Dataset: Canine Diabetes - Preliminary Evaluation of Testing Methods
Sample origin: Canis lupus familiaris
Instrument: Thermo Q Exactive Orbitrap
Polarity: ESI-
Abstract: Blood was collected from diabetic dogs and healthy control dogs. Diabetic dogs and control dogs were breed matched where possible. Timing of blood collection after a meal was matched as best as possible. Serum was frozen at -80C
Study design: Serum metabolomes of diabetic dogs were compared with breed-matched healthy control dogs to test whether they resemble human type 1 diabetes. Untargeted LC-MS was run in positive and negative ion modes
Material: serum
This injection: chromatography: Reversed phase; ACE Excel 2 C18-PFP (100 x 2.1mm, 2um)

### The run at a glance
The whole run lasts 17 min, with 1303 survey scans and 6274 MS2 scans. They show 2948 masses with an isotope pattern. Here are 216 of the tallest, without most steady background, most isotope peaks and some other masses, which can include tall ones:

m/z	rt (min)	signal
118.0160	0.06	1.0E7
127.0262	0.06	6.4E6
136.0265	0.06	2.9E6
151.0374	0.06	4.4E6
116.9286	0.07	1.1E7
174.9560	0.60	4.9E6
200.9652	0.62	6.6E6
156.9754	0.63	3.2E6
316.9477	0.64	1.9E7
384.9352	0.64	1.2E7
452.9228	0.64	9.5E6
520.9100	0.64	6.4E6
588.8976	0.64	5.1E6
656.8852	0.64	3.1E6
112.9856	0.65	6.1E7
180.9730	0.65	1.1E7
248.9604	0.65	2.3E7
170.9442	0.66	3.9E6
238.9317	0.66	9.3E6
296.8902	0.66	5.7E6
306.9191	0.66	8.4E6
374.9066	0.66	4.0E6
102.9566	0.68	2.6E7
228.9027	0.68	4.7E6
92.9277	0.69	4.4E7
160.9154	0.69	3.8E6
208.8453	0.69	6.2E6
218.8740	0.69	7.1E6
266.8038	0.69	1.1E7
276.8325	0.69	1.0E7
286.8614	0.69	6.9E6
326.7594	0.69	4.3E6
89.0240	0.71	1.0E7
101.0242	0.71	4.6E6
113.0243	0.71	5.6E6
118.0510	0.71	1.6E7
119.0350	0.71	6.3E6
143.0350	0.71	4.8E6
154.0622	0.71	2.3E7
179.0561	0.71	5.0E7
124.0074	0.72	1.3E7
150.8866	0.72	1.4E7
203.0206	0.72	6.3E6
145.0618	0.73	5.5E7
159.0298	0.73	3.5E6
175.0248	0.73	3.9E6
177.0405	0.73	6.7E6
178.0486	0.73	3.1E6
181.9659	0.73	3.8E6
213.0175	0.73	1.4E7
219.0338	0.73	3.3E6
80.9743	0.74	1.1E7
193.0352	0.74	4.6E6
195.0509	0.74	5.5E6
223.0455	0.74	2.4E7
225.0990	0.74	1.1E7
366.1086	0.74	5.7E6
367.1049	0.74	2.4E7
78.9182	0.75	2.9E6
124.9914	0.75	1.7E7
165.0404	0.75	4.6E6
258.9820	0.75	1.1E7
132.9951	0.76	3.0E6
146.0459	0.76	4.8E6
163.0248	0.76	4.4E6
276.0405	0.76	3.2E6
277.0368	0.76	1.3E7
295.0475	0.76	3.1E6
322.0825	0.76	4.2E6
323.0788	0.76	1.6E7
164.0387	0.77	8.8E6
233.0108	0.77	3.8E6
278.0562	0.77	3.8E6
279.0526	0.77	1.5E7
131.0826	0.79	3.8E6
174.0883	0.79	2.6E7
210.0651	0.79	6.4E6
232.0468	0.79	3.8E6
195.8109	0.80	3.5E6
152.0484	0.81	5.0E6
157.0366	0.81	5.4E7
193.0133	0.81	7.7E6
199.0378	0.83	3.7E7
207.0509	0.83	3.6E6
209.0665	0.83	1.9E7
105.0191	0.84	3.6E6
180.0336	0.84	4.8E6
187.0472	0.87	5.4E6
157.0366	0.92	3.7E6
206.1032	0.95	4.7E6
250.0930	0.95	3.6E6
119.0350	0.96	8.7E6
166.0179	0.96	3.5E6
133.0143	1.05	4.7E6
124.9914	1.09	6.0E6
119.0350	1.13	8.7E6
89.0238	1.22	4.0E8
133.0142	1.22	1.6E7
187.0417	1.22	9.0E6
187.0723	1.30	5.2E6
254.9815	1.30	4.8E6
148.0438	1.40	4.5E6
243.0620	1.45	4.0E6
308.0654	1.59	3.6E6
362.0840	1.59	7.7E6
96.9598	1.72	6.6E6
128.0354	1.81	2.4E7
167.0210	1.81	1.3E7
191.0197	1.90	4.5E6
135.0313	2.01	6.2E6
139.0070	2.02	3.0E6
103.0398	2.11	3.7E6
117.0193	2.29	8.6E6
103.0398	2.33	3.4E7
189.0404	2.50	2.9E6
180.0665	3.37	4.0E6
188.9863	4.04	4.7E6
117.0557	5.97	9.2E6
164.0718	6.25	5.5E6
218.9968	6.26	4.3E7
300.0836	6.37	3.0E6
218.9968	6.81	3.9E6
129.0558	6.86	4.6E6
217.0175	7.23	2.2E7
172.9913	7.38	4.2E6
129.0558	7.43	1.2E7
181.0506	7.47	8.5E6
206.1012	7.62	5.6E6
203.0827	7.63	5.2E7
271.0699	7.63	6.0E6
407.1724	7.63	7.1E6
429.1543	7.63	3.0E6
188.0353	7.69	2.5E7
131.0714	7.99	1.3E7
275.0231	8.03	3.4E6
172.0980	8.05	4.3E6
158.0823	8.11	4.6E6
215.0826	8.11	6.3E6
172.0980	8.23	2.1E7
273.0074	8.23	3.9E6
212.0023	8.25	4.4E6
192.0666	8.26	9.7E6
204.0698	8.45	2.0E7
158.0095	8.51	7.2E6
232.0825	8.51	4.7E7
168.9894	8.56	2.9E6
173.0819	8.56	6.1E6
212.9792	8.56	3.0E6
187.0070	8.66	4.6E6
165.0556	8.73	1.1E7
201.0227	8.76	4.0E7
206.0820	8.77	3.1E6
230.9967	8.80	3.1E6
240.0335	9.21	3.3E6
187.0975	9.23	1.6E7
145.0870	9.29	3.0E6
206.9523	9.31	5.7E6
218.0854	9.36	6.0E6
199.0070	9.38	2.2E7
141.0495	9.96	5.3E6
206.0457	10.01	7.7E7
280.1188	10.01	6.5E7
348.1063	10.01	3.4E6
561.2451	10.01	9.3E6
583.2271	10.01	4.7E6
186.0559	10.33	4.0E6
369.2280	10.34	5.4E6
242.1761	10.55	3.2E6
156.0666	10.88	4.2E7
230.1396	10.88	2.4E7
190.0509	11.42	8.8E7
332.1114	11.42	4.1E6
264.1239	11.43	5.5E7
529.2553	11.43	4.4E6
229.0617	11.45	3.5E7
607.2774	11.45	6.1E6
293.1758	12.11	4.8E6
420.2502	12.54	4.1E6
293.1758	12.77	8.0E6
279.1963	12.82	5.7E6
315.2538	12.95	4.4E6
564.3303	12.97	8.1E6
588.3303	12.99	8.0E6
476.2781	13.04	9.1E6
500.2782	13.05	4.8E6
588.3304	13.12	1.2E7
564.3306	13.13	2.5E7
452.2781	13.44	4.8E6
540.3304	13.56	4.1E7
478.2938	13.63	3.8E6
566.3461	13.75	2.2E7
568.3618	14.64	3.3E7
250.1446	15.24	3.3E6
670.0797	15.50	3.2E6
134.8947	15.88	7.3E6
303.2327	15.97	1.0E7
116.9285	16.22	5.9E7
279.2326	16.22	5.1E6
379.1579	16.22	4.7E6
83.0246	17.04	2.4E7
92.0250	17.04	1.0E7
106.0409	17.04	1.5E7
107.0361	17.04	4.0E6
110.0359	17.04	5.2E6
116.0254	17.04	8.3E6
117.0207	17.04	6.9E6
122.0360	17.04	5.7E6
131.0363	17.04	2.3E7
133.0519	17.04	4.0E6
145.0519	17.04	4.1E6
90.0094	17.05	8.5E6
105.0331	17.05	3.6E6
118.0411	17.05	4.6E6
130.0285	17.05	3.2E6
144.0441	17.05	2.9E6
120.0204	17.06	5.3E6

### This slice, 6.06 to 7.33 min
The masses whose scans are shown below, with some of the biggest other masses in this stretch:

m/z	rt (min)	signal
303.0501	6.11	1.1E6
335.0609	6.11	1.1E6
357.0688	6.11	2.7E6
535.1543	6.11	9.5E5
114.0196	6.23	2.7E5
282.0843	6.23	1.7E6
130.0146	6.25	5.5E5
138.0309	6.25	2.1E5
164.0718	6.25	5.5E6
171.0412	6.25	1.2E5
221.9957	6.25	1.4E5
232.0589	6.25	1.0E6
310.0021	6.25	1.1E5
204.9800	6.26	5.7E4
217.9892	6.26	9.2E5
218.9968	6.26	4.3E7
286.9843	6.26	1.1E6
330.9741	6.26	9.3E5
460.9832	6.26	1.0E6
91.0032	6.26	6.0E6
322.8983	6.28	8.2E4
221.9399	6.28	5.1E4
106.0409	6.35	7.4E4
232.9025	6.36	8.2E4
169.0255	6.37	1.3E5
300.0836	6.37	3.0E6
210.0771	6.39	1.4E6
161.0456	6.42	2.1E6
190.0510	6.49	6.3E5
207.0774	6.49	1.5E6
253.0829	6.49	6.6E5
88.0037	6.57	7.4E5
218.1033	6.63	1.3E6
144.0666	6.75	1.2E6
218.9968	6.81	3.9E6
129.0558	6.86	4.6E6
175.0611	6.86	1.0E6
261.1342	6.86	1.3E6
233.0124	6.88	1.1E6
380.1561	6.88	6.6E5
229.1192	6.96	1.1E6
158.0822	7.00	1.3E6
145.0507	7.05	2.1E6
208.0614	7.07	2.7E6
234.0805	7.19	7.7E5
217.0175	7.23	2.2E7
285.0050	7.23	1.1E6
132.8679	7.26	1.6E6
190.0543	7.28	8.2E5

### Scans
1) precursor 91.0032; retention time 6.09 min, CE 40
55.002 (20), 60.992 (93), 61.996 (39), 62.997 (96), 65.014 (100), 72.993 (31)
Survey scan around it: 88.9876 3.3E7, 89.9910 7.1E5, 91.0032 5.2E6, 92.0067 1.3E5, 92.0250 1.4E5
Precursor loses H2O to 72.993, CH2O to 60.992.

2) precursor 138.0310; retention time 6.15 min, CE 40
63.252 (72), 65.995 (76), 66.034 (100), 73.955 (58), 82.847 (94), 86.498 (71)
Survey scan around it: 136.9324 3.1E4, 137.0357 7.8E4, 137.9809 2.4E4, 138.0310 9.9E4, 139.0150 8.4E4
The ion is C5H4N3O2-. This scan alone may not settle the call. Some main peaks are unassigned, so the spectrum may be mixed.

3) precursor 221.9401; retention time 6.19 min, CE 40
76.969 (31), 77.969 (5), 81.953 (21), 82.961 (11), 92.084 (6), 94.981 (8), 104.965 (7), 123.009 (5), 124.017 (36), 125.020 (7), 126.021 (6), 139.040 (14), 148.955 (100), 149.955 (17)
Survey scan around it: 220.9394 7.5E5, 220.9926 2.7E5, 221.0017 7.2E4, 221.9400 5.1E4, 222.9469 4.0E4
Likely inorganic or metal-containing ion. Estimated probability 0.80.

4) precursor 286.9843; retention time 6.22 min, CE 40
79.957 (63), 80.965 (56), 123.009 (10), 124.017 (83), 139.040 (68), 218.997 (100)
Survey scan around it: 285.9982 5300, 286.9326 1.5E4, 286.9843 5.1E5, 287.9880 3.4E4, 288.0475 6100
C8H8NaO8S-; most likely C7H8O6S as [M-H+HCOONa]-. No structure assigned. This ion alone may not settle the call. Estimated probability 0.87.
Annotated peaks: 80.965: HO3S-; 124.017: C6H4O3-•; 139.040: C7H7O3-; 218.997: C7H7O6S-

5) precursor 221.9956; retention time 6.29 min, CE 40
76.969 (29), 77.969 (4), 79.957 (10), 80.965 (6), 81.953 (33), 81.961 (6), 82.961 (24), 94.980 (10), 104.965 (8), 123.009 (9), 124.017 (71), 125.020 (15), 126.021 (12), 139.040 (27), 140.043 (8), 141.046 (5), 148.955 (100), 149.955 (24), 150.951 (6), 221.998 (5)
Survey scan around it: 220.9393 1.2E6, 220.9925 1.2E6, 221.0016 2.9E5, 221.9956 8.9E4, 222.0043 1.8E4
Likely inorganic or metal-containing ion. Estimated probability 0.65. The spectrum may be mixed.

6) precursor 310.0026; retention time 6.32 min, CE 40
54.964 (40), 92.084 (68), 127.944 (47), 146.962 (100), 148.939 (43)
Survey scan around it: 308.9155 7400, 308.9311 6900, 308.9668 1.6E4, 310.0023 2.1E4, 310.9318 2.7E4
Likely inorganic or metal-containing ion. Estimated probability 0.65.

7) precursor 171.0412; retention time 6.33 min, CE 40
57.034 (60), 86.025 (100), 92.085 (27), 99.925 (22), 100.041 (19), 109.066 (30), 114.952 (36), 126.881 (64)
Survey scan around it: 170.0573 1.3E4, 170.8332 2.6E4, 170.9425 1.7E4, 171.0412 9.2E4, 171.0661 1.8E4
Best ion formula, uncertain: C6H7N2O4-. This ion alone may not settle the call.

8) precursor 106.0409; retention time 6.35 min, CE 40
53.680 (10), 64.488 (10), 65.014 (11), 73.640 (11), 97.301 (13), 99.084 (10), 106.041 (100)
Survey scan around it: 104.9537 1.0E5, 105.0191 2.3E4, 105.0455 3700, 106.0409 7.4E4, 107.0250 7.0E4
C5H4N3-; most likely C5H5N3 as [M-H]-. No structure assigned.

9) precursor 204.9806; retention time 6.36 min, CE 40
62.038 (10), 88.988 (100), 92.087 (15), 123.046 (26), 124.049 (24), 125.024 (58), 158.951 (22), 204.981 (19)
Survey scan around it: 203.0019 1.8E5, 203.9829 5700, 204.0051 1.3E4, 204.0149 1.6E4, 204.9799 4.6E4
Best ion formula, uncertain: C6H5O6S-. This scan alone may not settle the call. Estimated probability 0.77.
Annotated peaks: 88.988: C2HO4-; 125.024: C6H5O3-; 204.981: C6H5O6S- precursor
Candidates for C6H6O6S [M-H]-, with the chance of each: 3-Hydroxy-2-methyl-4-pyrone sulfate, Cc1occc(=O)c1OS(=O)(=O)O 0.26; other 0.74

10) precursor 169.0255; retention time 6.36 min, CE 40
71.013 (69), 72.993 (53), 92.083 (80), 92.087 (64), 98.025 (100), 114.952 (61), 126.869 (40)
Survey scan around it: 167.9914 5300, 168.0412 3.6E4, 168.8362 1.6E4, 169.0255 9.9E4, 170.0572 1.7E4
Best ion formula, uncertain: C6H5N2O4-. Some main peaks are unassigned, so the spectrum may be mixed.

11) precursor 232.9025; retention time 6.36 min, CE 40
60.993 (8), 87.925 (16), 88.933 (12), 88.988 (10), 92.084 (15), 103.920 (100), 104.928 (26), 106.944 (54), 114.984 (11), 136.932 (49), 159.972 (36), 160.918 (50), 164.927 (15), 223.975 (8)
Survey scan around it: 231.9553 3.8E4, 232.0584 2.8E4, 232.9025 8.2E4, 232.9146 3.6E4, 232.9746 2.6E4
Likely inorganic or metal-containing ion. Estimated probability 0.80.

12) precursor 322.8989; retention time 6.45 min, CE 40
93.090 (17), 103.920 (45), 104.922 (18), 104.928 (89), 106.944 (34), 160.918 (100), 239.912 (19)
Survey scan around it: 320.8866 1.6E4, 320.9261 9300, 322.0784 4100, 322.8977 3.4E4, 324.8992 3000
Likely inorganic or metal-containing ion. Estimated probability 0.80.

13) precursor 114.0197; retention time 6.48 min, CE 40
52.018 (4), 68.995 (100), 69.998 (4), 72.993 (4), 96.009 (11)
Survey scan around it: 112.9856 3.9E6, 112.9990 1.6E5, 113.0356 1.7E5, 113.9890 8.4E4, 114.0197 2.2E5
C4H4NO3-; most likely C4H5NO3 as [M-H]-. No structure assigned. Some main peaks are unassigned, so the spectrum may be mixed.

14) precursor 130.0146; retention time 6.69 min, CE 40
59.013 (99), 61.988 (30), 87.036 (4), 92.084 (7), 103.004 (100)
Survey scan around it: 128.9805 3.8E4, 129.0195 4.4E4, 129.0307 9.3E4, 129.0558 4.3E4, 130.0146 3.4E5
The ion is C4H4NO4-. Estimated probability 0.98.
Annotated peaks: 59.013: C2H3O2-; 103.004: C3H3O4-

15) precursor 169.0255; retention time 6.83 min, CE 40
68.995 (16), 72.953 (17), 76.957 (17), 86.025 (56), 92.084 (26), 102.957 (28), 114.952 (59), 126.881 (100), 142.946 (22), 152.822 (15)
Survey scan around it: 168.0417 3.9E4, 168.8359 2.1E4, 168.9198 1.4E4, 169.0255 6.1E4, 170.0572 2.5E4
Best ion formula, uncertain: C6H5N2O4-. This scan alone may not settle the call. Some main peaks are unassigned, so the spectrum may be mixed.

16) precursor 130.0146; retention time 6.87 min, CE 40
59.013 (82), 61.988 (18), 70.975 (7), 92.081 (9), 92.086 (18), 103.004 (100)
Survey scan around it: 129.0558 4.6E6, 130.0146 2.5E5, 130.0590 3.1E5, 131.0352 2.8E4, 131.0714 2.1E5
The ion is C4H4NO4-. Estimated probability 0.98.
Annotated peaks: 59.013: C2H3O2-; 103.004: C3H3O4-

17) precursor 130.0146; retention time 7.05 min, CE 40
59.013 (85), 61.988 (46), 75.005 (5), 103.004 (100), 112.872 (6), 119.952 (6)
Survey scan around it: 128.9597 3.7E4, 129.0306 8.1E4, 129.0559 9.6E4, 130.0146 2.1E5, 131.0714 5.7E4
The ion is C4H4NO4-. Estimated probability 0.98.
Annotated peaks: 59.013: C2H3O2-; 103.004: C3H3O4-

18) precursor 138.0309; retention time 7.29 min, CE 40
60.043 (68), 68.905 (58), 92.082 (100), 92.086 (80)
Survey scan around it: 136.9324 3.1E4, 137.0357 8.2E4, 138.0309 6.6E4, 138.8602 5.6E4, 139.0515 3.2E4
The ion is C5H4N3O2-. This scan alone may not settle the call. Some main peaks are unassigned, so the spectrum may be mixed.

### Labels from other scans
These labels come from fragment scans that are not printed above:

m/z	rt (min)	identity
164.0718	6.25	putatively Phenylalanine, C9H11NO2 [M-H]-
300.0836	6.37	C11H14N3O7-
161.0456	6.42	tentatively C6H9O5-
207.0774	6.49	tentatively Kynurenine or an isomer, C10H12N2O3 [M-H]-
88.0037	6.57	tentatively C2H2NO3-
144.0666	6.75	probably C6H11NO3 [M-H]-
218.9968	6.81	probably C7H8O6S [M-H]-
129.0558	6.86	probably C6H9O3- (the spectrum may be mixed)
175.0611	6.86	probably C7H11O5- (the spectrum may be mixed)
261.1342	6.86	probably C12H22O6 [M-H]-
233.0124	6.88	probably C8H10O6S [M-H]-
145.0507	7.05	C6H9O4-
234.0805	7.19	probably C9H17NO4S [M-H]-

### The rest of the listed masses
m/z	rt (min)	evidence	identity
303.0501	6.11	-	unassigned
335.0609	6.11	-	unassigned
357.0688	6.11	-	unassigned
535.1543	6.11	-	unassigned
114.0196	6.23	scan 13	probably C4H5NO3 [M-H]- (the spectrum may be mixed)
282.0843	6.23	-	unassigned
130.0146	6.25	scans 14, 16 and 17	C4H4NO4-
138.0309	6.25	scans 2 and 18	probably C5H4N3O2- (the spectrum may be mixed)
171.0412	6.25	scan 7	tentatively C6H7N2O4-
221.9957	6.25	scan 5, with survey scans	probably an isotope peak of 218.9968
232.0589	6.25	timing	probably [M-H+HCOONa]- of the molecule that gives 164.0718 (putatively Phenylalanine)
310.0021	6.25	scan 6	probably an inorganic or metal-containing ion
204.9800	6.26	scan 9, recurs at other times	tentatively C6H5O6S- (perhaps background, or a peak's tail)
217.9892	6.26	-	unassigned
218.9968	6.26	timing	probably [M-H]- of the molecule that gives 286.9843 (C7H8O6S)
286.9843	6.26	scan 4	probably C7H8O6S [M-H+HCOONa]-
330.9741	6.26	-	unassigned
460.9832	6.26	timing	probably [2M+Na-2H]- of the molecule that gives 286.9843 (C7H8O6S)
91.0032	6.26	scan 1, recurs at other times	unassigned (perhaps background, or a peak's tail)
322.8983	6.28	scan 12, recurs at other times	probably an inorganic or metal-containing ion (perhaps background, or a peak's tail)
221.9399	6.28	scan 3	probably an inorganic or metal-containing ion
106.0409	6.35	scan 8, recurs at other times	probably C5H5N3 [M-H]- (perhaps background, or a peak's tail)
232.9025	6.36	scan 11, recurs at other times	probably an inorganic or metal-containing ion (perhaps background, or a peak's tail)
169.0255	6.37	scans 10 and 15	tentatively C6H5N2O4- (the spectrum may be mixed)
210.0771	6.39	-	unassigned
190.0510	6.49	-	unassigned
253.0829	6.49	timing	probably [M+HCOO]- of the molecule that gives 207.0774 (tentatively Kynurenine or an isomer)
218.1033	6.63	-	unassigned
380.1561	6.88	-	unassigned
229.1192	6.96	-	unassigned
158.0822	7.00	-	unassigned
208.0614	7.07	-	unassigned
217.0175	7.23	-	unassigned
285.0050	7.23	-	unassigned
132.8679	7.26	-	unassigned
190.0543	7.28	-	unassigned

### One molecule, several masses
- At 6.25 min, 2 masses probably come from one molecule, putatively Phenylalanine (C9H11NO2): 164.0718 [M-H]- and 232.0589 [M-H+HCOONa]-.
- At 6.26 min, 3 masses probably come from one molecule, C7H8O6S: 286.9843 [M-H+HCOONa]-, 218.9968 [M-H]- and 460.9832 [2M+Na-2H]-.
- At 6.49 min, 2 masses probably come from one molecule, tentatively Kynurenine or an isomer (C10H12N2O3): 207.0774 [M-H]- and 253.0829 [M+HCOO]-.